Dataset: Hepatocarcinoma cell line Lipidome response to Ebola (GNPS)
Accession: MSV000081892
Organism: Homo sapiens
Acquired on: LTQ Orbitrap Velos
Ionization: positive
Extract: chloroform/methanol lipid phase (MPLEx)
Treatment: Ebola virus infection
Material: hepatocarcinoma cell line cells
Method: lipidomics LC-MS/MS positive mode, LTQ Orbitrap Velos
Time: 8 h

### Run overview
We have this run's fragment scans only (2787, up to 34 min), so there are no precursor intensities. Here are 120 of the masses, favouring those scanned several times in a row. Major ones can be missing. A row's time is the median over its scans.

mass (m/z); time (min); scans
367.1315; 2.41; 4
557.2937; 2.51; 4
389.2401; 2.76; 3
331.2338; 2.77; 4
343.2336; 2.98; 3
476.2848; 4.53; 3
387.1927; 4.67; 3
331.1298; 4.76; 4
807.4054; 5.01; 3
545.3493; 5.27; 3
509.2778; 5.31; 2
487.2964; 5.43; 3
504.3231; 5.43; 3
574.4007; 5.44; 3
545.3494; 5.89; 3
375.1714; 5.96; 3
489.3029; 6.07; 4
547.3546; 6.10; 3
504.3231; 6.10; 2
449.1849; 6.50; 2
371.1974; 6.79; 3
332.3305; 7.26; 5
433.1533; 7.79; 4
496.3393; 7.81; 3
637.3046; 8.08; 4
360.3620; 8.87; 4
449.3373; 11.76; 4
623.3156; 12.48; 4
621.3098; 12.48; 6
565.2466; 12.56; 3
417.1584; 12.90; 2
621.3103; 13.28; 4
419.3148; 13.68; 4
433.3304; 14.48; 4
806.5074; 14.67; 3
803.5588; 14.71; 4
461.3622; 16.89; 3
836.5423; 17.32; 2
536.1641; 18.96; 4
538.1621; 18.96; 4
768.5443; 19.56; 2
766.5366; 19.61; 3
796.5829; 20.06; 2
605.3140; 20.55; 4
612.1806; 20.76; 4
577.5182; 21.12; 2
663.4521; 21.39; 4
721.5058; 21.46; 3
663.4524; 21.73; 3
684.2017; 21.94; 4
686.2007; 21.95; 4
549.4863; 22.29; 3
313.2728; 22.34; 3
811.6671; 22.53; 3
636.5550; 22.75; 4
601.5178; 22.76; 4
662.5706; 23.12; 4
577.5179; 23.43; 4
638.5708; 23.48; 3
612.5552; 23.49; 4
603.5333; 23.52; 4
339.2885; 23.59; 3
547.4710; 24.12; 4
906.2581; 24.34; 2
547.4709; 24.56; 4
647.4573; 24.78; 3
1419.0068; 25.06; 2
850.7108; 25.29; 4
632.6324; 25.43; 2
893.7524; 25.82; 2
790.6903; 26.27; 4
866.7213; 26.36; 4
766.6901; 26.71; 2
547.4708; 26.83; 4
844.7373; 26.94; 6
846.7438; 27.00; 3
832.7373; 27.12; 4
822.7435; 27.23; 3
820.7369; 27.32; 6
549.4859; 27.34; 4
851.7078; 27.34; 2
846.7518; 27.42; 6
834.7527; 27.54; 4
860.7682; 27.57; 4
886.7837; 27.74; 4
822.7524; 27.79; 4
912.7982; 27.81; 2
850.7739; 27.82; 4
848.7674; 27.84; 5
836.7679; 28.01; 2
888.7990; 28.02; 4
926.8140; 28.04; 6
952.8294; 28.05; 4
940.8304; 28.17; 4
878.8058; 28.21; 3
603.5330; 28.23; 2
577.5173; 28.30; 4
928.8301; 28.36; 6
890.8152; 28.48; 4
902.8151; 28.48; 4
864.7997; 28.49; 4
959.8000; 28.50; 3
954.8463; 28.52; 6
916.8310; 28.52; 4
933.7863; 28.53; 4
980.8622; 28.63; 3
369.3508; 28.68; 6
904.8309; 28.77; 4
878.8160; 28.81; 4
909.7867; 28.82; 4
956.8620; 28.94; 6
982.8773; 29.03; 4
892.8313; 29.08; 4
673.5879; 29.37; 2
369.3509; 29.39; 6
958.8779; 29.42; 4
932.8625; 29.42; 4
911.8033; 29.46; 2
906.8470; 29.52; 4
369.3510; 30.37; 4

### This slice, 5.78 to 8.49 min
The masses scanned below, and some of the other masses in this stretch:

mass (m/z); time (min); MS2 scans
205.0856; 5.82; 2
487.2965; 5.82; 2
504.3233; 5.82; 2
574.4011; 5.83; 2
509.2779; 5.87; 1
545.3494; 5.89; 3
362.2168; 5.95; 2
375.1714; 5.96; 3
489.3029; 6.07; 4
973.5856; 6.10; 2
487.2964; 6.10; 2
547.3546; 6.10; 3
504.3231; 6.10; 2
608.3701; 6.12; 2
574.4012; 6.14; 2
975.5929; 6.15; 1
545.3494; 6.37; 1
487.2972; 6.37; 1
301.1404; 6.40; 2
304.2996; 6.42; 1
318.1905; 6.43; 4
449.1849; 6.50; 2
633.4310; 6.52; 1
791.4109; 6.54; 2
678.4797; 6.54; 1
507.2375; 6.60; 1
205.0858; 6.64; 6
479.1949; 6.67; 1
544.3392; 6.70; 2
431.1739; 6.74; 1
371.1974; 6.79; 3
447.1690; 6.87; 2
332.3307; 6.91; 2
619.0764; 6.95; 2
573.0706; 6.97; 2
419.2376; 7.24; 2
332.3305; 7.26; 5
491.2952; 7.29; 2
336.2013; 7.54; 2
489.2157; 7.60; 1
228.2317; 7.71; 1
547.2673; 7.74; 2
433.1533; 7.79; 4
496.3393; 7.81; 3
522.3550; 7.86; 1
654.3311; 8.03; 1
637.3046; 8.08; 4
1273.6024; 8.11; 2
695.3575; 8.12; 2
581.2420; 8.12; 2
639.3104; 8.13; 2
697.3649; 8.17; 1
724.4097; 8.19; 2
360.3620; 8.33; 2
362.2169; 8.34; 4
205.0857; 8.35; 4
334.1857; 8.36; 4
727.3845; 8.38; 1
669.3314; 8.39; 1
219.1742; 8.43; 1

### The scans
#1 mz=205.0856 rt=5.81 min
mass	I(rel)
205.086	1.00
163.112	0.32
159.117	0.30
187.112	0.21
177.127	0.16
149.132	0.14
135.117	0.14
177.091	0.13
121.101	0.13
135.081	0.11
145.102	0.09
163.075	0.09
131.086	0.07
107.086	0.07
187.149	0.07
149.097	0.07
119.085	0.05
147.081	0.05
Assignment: Ion formula probably C12H13O3+. May be an in-source fragment.

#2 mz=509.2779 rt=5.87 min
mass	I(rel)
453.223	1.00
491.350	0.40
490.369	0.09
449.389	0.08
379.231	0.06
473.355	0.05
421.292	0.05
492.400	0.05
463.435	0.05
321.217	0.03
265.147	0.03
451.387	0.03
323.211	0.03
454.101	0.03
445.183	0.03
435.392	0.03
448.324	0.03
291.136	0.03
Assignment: Composition C29H43NaO4P+; not identified further. Another ion of the same compound would help confirm this.

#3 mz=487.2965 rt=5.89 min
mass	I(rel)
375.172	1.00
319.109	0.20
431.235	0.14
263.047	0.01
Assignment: [M+H]+ of C29H43O4P; best candidate, uncertain: CC(C)(C)c1cc2c(c(C(C)(C)C)c1)OP(=O)(O)Oc1c(cc(C(C)(C)C)cc1C(C)(C)C)C2.
Candidates for C29H43O4P [M+H]+, with the chance of each:
- CC(C)(C)c1cc2c(c(C(C)(C)C)c1)OP(=O)(O)Oc1c(cc(C(C)(C)C)cc1C(C)(C)C)C2, p=0.54
- CC(C)(C)c1ccc2c(C(C)(C)C)c1Cc1c(C(C)(C)C)ccc(c1C(C)(C)C)OP(=O)(O)O2, p=0.04
- COP1(=O)Oc2c(cc(C(C)(C)C)cc2C(C)(C)C)-c2cc(C(C)(C)C)cc(C(C)(C)C)c2O1, p=0.04
- CC(C)(C)c1cc2c(c(C(C)(C)C)c1)Cc1c(cc(C(C)(C)C)cc1C(C)(C)C)OP(=O)(O)O2, p=0.04
- other, p=0.34
Annotated peaks:
- m/z 319.109 C17H20O4P+
- m/z 375.172 C21H28O4P+
- m/z 431.235 C25H36O4P+ (loss of C4H8)

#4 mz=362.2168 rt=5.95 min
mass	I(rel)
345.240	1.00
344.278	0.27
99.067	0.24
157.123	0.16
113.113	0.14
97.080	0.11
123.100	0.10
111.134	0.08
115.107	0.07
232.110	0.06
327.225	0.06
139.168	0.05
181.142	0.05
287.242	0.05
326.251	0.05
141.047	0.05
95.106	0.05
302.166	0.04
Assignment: Composition C17H32NO7+; not identified further. This scan alone may not settle the call. Much of the strong signal is not assigned to this ion.

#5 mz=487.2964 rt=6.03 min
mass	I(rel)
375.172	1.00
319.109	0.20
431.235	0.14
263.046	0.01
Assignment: [M+H]+ of C29H43O4P; best candidate, uncertain: CC(C)(C)c1cc2c(c(C(C)(C)C)c1)OP(=O)(O)Oc1c(cc(C(C)(C)C)cc1C(C)(C)C)C2. Class: Organic phosphoric acids and derivatives.
Candidates for C29H43O4P [M+H]+, with the chance of each:
- CC(C)(C)c1cc2c(c(C(C)(C)C)c1)OP(=O)(O)Oc1c(cc(C(C)(C)C)cc1C(C)(C)C)C2, p=0.54
- CC(C)(C)c1ccc2c(C(C)(C)C)c1Cc1c(C(C)(C)C)ccc(c1C(C)(C)C)OP(=O)(O)O2, p=0.04
- COP1(=O)Oc2c(cc(C(C)(C)C)cc2C(C)(C)C)-c2cc(C(C)(C)C)cc(C(C)(C)C)c2O1, p=0.04
- CC(C)(C)c1cc2c(c(C(C)(C)C)c1)Cc1c(cc(C(C)(C)C)cc1C(C)(C)C)OP(=O)(O)O2, p=0.04
- other, p=0.34
Annotated peaks:
- m/z 319.109 C17H20O4P+
- m/z 375.172 C21H28O4P+
- m/z 431.235 C25H36O4P+ (loss of C4H8)

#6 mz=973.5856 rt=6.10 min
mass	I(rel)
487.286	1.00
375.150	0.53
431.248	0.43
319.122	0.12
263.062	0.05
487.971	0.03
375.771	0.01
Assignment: Comes out with scan 5, and together they fit one molecule, C29H43O4P, as [M+H]+ there and [2M+H]+ here. So this ion is probably C58H87O8P2+.
Annotated peaks:
- m/z 319.122 C14H25O4P2+
- m/z 431.248 C22H41O4P2+
- m/z 487.286 C32H39O4+

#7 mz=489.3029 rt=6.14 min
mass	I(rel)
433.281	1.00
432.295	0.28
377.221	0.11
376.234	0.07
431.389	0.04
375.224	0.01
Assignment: Ion formula probably C29H44O4P+. The selected precursor is its M+2 isotope peak.

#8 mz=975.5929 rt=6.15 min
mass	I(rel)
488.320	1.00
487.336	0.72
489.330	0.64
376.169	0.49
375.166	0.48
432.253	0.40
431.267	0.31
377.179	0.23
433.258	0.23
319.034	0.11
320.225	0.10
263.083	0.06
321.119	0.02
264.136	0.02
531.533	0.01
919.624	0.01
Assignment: Ion formula probably C58H87O8P2+. The selected precursor is its M+2 isotope peak.

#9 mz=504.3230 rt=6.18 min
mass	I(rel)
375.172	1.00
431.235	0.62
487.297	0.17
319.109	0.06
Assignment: Elutes with scan 5, and the two masses fit one molecule, C29H43O4P, as [M+H]+ there and [M+NH4]+ here. That would make the ion C29H47NO4P+.
Candidates for C29H43O4P [M+NH4]+, with the chance of each:
- CC(C)(C)c1cc2c(c(C(C)(C)C)c1)OP(=O)(O)Oc1c(cc(C(C)(C)C)cc1C(C)(C)C)C2, p=0.47
- other, p=0.53
Annotated peaks:
- m/z 319.109 C17H20O4P+
- m/z 375.172 C21H28O4P+
- m/z 431.235 C25H36O4P+ (loss of C4H11N)
- m/z 487.297 C29H44O4P+ (loss of NH3)

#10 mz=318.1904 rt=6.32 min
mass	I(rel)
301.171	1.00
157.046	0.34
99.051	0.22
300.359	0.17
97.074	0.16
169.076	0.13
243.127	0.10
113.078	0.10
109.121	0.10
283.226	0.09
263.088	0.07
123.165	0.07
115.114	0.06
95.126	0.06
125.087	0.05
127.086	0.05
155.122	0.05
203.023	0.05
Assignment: Composition C15H28NO6+; not identified further. This scan alone may not settle the call. Much of the strong signal is not assigned to this ion.

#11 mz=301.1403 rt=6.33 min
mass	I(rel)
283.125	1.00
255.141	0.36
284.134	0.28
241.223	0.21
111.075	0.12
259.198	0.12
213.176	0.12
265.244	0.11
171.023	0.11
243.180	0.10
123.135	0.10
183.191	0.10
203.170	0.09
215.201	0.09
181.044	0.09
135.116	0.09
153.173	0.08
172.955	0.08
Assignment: Ion formula probably C16H22NaO4+. This scan alone may not settle the call. Much of the strong signal is not assigned to this ion.

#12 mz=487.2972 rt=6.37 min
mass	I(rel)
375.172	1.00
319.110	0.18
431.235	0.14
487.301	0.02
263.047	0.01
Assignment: [M+H]+ of C29H43O4P; best candidate, uncertain: CC(C)(C)c1cc2c(c(C(C)(C)C)c1)OP(=O)(O)Oc1c(cc(C(C)(C)C)cc1C(C)(C)C)C2.
Candidates for C29H43O4P [M+H]+, with the chance of each:
- CC(C)(C)c1cc2c(c(C(C)(C)C)c1)OP(=O)(O)Oc1c(cc(C(C)(C)C)cc1C(C)(C)C)C2, p=0.54
- CC(C)(C)c1ccc2c(C(C)(C)C)c1Cc1c(C(C)(C)C)ccc(c1C(C)(C)C)OP(=O)(O)O2, p=0.04
- COP1(=O)Oc2c(cc(C(C)(C)C)cc2C(C)(C)C)-c2cc(C(C)(C)C)cc(C(C)(C)C)c2O1, p=0.04
- CC(C)(C)c1cc2c(c(C(C)(C)C)c1)Cc1c(cc(C(C)(C)C)cc1C(C)(C)C)OP(=O)(O)O2, p=0.04
- other, p=0.34
Annotated peaks:
- m/z 319.110 C17H20O4P+
- m/z 375.172 C21H28O4P+
- m/z 431.235 C25H36O4P+ (loss of C4H8)
- m/z 487.301 precursor

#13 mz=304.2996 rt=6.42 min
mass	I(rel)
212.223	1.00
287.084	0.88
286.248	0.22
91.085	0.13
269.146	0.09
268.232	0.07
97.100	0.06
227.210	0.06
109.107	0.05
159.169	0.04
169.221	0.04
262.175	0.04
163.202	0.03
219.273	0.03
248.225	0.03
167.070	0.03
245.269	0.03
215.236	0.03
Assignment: Ion formula probably C21H38N+. This scan alone may not settle the call. Much of the strong signal is not assigned to this ion.

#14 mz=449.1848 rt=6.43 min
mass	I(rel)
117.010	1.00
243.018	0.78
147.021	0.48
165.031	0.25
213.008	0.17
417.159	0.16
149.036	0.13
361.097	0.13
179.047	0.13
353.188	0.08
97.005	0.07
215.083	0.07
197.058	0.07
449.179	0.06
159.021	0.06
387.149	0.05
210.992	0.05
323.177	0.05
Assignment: Ion formula probably C20H35O7P2+.
Annotated peaks:
- m/z 97.005 CH6O3P+
- m/z 147.021 C5H8O3P+
- m/z 149.036 C5H10O3P+
- m/z 159.021 C6H8O3P+
- m/z 165.031 C5H10O4P+
- m/z 179.047 C6H12O4P+
- m/z 210.992 C5H9O5P2+
- m/z 213.008 C5H11O5P2+
- m/z 215.083 C10H16O3P+
- m/z 243.018 C6H13O6P2+
- m/z 323.177 C18H28O3P+
- m/z 353.188 C19H30O4P+ (loss of CH5O3P)
- m/z 361.097 C15H23O6P2+ (loss of C5H12O)
- m/z 387.149 C18H29O5P2+ (loss of C2H6O2)
- m/z 417.159 C19H31O6P2+ (loss of CH4O)

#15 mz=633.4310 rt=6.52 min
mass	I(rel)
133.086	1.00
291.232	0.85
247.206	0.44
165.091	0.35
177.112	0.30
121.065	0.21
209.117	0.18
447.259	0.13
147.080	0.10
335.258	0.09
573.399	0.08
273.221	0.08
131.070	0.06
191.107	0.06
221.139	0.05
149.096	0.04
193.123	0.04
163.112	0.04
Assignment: Ion formula probably C32H61N2O10+.
Candidates for C32H57NO10 [M+NH4]+, with the chance of each:
- CCCCCCCCCc1ccc(OCCOCCOCCOCCOCCOCCOCCOCCOC(N)=O)cc1 (in silico), p=0.18
- other, p=0.82
Annotated peaks:
- m/z 121.065 C8H9O+
- m/z 131.070 C6H11O3+
- m/z 133.086 C6H13O3+
- m/z 147.080 C10H11O+
- m/z 149.096 C10H13O+
- m/z 165.091 C10H13O2+
- m/z 177.112 C8H17O4+
- m/z 191.107 C12H15O2+
- m/z 193.123 C12H17O2+
- m/z 209.117 C12H17O3+
- m/z 221.139 C10H21O5+
- m/z 247.206 C17H27O+
- m/z 273.221 C19H29O+
- m/z 291.232 C19H31O2+
- m/z 335.258 C21H35O3+
- m/z 447.259 C22H39O9+
- m/z 573.399 C31H57O9+ (loss of CH4N2O)

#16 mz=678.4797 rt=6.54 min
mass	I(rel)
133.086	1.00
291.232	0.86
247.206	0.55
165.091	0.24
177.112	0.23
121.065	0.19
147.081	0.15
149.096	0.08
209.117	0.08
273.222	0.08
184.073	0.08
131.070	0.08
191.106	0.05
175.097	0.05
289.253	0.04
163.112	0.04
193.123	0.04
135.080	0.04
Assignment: Tentatively CCCCCCCCCc1ccc(OCCOCCOCCOCCOCCOCCOCCOCCOCCOCCO)cc1 or a related isomer (C35H64O11, [M+NH4]+).
Candidates for C35H64O11 [M+NH4]+, with the chance of each:
- CCCCCCCCCc1ccc(OCCOCCOCCOCCOCCOCCOCCOCCOCCOCCO)cc1, p=0.34
- CC(C)CC(C)CC(C)c1ccc(OCCOCCOCCOCCOCCOCCOCCOCCOCCOCCO)cc1, p=0.06
- CCC(C)CCC(CC)c1ccc(OCCOCCOCCOCCOCCOCCOCCOCCOCCOCCO)cc1, p=0.06
- CCCCCCC(C)(C)c1ccc(OCCOCCOCCOCCOCCOCCOCCOCCOCCOCCO)cc1, p=0.04
- CC(C)CCCCCCc1ccc(OCCOCCOCCOCCOCCOCCOCCOCCOCCOCCO)cc1, p=0.03
- other, p=0.47
Annotated peaks:
- m/z 121.065 C8H9O+
- m/z 131.070 C6H11O3+
- m/z 133.086 C6H13O3+
- m/z 147.081 C10H11O+
- m/z 149.096 C10H13O+
- m/z 163.112 C11H15O+
- m/z 165.091 C10H13O2+
- m/z 175.097 C8H15O4+
- m/z 177.112 C8H17O4+
- m/z 191.106 C12H15O2+
- m/z 209.117 C12H17O3+
- m/z 247.206 C17H27O+
- m/z 273.222 C19H29O+
- m/z 289.253 C20H33O+
- m/z 291.232 C19H31O2+

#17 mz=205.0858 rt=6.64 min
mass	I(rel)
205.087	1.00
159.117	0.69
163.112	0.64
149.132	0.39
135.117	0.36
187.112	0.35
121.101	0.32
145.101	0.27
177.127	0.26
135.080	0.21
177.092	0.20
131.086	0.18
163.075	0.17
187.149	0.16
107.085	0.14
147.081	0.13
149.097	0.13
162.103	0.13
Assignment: Ion formula probably C12H13O3+. This scan alone may not settle the call.

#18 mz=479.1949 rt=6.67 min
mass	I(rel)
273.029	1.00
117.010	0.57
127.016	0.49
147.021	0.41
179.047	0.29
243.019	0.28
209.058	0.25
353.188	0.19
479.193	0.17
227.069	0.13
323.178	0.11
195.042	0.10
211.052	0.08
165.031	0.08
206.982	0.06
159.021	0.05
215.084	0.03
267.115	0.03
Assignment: Likely formula C21H36O8P2 ([M+H]+, ion C21H37O8P2+).
Candidates for C21H36O8P2 [M+H]+, with the chance of each:
- COP(=O)(OC)OCC1(CO)COP(Oc2ccc(C(C)(C)C)cc2C(C)(C)C)OC1 (in silico), p=0.13
- other, p=0.87
Annotated peaks:
- m/z 127.016 C2H8O4P+
- m/z 147.021 C5H8O3P+
- m/z 159.021 C6H8O3P+
- m/z 165.031 C5H10O4P+
- m/z 179.047 C6H12O4P+
- m/z 195.042 C6H12O5P+
- m/z 206.982 C2H9O7P2+
- m/z 209.058 C7H14O5P+
- m/z 211.052 C10H12O3P+
- m/z 243.019 C6H13O6P2+
- m/z 273.029 C7H15O7P2+
- m/z 323.178 C18H28O3P+
- m/z 353.188 C19H30O4P+
- m/z 479.193 precursor

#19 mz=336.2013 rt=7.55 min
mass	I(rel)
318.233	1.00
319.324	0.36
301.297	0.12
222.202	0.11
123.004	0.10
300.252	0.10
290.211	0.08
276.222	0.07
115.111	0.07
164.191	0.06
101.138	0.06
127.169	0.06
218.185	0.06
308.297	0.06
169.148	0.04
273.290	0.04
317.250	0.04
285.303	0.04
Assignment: Ion formula probably C15H30NO7+. Another ion of the same compound would help confirm this. Much of the strong signal is not assigned to this ion.

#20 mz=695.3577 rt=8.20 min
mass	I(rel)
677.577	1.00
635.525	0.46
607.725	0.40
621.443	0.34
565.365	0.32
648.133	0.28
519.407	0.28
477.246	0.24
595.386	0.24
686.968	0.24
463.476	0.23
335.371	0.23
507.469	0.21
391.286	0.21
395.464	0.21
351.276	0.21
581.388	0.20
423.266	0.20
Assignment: Ion formula probably C35H57N2O8P2+. Another ion of the same compound would help confirm this.

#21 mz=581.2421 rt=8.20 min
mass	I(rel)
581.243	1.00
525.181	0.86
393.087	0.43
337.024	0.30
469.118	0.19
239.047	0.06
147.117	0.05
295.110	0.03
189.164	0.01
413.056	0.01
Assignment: Mass differences fit C4H8 to 525.181. Fragments with one fitting formula: 147.117 C11H15+. Candidate ion formulas, none certain: C29H43O8P2+ 0.14.

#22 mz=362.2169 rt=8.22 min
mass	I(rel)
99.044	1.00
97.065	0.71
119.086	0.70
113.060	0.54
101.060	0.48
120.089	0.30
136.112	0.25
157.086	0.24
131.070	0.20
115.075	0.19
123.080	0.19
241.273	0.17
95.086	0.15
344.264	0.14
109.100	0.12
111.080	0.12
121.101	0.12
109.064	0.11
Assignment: Ion formula probably C17H32NO7+.
Annotated peaks:
- m/z 95.086 C7H11+
- m/z 97.065 C6H9O+
- m/z 99.044 C5H7O2+
- m/z 101.060 C5H9O2+
- m/z 111.080 C7H11O+
- m/z 113.060 C6H9O2+
- m/z 115.075 C6H11O2+
- m/z 119.086 C9H11+
- m/z 121.101 C9H13+
- m/z 123.080 C8H11O+
- m/z 131.070 C6H11O3+
- m/z 157.086 C8H13O3+

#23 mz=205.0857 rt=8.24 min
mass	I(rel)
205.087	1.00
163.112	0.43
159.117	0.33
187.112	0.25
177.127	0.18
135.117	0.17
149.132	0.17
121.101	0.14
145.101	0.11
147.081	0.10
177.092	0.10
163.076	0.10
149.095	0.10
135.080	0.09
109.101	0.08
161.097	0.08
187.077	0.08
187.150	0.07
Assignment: Ion formula probably C12H13O3+. This scan alone may not settle the call.

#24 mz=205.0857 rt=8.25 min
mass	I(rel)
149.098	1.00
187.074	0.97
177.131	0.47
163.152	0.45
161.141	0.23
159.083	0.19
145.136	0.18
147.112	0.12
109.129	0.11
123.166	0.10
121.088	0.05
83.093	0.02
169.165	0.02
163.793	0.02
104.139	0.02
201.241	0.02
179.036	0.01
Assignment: Ion formula probably C12H13O3+. This scan alone may not settle the call. Much of the strong signal is not assigned to this ion.

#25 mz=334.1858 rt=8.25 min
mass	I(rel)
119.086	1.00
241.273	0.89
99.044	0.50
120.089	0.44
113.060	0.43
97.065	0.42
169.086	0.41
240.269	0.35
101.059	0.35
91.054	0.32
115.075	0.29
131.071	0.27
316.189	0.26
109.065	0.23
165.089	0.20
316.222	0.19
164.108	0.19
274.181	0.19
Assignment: Ion formula probably C15H28NO7+. The call may need more than this one scan.
Annotated peaks:
- m/z 91.054 C7H7+
- m/z 97.065 C6H9O+
- m/z 99.044 C5H7O2+
- m/z 101.059 C5H9O2+
- m/z 109.065 C7H9O+
- m/z 113.060 C6H9O2+
- m/z 115.075 C6H11O2+
- m/z 119.086 C9H11+
- m/z 131.071 C6H11O3+
- m/z 169.086 C9H13O3+

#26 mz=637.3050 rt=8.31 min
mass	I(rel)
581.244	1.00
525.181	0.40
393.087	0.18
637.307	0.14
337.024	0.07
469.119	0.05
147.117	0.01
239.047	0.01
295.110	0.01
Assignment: Ion formula probably C33H51O8P2+. Another ion of the same compound would help confirm this.
Annotated peaks:
- m/z 337.024 C11H15O8P2+
- m/z 393.087 C15H23O8P2+
- m/z 469.119 C21H27O8P2+
- m/z 525.181 C25H35O8P2+
- m/z 581.244 C29H43O8P2+ (loss of C4H8)
- m/z 637.307 precursor

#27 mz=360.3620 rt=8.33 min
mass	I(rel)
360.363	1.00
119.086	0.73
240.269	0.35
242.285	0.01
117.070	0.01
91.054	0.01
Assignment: Composition C25H46N+; not identified further.
Annotated peaks:
- m/z 119.086 C9H11+
- m/z 240.269 C16H34N+
- m/z 360.363 precursor

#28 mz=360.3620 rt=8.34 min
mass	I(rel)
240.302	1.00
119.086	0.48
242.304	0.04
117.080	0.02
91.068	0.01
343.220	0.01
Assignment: Composition C25H46N+; not identified further. This scan alone may not settle the call. Much of the strong signal is not assigned to this ion.

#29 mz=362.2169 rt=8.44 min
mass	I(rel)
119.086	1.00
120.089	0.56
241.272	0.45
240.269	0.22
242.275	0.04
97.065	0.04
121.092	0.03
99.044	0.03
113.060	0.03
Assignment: Ion formula probably C17H32NO7+. The call may need more than this one scan.

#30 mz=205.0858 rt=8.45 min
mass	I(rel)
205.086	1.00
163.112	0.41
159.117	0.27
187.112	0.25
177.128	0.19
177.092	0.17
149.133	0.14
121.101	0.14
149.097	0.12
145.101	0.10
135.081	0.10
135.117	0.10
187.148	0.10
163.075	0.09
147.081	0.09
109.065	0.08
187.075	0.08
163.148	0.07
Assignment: Ion formula probably C12H13O3+. This scan alone may not settle the call.

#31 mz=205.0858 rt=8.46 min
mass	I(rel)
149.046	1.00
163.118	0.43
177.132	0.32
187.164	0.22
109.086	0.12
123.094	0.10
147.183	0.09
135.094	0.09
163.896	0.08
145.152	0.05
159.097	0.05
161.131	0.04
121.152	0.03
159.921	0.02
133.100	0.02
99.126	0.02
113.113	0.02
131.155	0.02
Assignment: Ion formula probably C12H13O3+. This scan alone may not settle the call. Much of the strong signal is not assigned to this ion.

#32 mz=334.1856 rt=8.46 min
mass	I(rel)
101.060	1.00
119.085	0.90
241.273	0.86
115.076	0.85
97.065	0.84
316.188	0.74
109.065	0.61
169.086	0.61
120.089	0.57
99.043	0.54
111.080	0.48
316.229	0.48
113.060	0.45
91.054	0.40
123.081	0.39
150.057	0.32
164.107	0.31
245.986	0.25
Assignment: Fragments with one fitting formula: 169.086 C9H13O3+, 164.107 C10H14NO+, 123.081 C8H11O+, 119.085 C9H11+, 115.076 C6H11O2+, 113.060 C6H9O2+, 109.065 C7H9O+, 101.060 C5H9O2+, 97.065 C6H9O+, 91.054 C7H7+. Often a marker: 91.054 (benzyl or tropylium); isomers are possible.

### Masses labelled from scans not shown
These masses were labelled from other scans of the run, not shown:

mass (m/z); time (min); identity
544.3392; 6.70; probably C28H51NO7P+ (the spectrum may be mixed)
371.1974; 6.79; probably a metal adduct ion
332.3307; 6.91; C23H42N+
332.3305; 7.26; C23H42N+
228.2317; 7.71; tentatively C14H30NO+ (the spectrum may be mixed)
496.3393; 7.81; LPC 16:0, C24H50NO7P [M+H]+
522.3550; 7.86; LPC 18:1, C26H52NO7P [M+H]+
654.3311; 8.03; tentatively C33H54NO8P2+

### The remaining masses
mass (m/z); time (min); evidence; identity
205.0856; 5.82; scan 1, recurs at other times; tentatively C12H13O3+ (perhaps background, or a peak's tail)
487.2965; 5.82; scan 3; tentatively CC(C)(C)c1cc2c(c(C(C)(C)C)c1)OP(=O)(O)Oc1c(cc(C(C)(C)C)cc1C(C)(C)C)C2, C29H43O4P [M+H]+, usually a lab contaminant
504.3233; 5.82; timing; probably [M+NH4]+ of the molecule that gives 487.2965 (C29H43O4P), usually a lab contaminant
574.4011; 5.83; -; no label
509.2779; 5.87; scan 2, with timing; probably [M+Na]+ of the molecule that gives 487.2965 (C29H43O4P), usually a lab contaminant
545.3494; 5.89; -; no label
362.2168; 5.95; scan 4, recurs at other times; probably C17H32NO7+ (the spectrum may be mixed) (perhaps background, or a peak's tail)
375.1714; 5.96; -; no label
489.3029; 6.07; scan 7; perhaps an isotope peak of C29H44O4P+
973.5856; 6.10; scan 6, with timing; probably [2M+H]+ of the molecule that gives 487.2964 (C29H43O4P), usually a lab contaminant
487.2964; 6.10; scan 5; tentatively CC(C)(C)c1cc2c(c(C(C)(C)C)c1)OP(=O)(O)Oc1c(cc(C(C)(C)C)cc1C(C)(C)C)C2, C29H43O4P [M+H]+, usually a lab contaminant
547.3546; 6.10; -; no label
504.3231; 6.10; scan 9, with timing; probably [M+NH4]+ of the molecule that gives 487.2964 (C29H43O4P), usually a lab contaminant
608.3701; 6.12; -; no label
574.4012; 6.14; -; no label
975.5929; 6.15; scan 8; perhaps an isotope peak of C58H87O8P2+
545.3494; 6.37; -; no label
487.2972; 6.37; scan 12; tentatively CC(C)(C)c1cc2c(c(C(C)(C)C)c1)OP(=O)(O)Oc1c(cc(C(C)(C)C)cc1C(C)(C)C)C2, C29H43O4P [M+H]+, usually a lab contaminant
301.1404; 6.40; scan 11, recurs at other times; tentatively C16H22NaO4+ (the spectrum may be mixed) (perhaps background, or a peak's tail)
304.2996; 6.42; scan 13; tentatively C21H38N+ (the spectrum may be mixed)
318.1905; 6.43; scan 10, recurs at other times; probably C15H28NO6+ (the spectrum may be mixed) (perhaps background, or a peak's tail)
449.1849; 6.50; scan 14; tentatively C20H35O7P2+
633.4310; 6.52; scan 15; tentatively C32H61N2O10+
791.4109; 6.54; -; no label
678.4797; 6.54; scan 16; tentatively CCCCCCCCCc1ccc(OCCOCCOCCOCCOCCOCCOCCOCCOCCOCCO)cc1 or an isomer, C35H64O11 [M+NH4]+, usually a lab contaminant
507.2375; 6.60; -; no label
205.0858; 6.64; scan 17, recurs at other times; tentatively C12H13O3+ (perhaps background, or a peak's tail)
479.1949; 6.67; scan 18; probably C21H36O8P2 [M+H]+
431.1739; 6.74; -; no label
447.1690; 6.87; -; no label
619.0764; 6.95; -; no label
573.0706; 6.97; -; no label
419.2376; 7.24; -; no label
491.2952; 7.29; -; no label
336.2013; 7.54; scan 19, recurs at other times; tentatively C15H30NO7+ (the spectrum may be mixed) (perhaps background, or a peak's tail)
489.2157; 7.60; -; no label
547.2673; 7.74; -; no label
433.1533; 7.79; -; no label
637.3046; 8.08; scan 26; tentatively C33H51O8P2+
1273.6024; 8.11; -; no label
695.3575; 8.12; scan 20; tentatively C35H57N2O8P2+
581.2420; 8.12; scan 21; no label
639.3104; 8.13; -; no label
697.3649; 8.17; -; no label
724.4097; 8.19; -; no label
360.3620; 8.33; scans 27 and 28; C25H46N+
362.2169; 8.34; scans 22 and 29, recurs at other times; tentatively C17H32NO7+ (perhaps background, or a peak's tail)
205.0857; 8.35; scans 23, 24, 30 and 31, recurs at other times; tentatively C12H13O3+ (perhaps background, or a peak's tail)
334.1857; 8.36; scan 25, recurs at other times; tentatively C15H28NO7+ (perhaps background, or a peak's tail)
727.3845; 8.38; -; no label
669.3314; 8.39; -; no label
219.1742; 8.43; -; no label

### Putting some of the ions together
- At 5.82 min, 3 masses probably come from one molecule, tentatively CC(C)(C)c1cc2c(c(C(C)(C)C)c1)OP(=O)(O)Oc1c(cc(C(C)(C)C)cc1C(C)(C)C)C2 (C29H43O4P), usually a lab contaminant: 487.2965 [M+H]+, 509.2779 [M+Na]+ and 504.3233 [M+NH4]+.
- At 6.10 min, 3 masses probably come from one molecule, tentatively CC(C)(C)c1cc2c(c(C(C)(C)C)c1)OP(=O)(O)Oc1c(cc(C(C)(C)C)cc1C(C)(C)C)C2 (C29H43O4P), usually a lab contaminant: 487.2964 [M+H]+, 504.3231 [M+NH4]+ and 973.5856 [2M+H]+.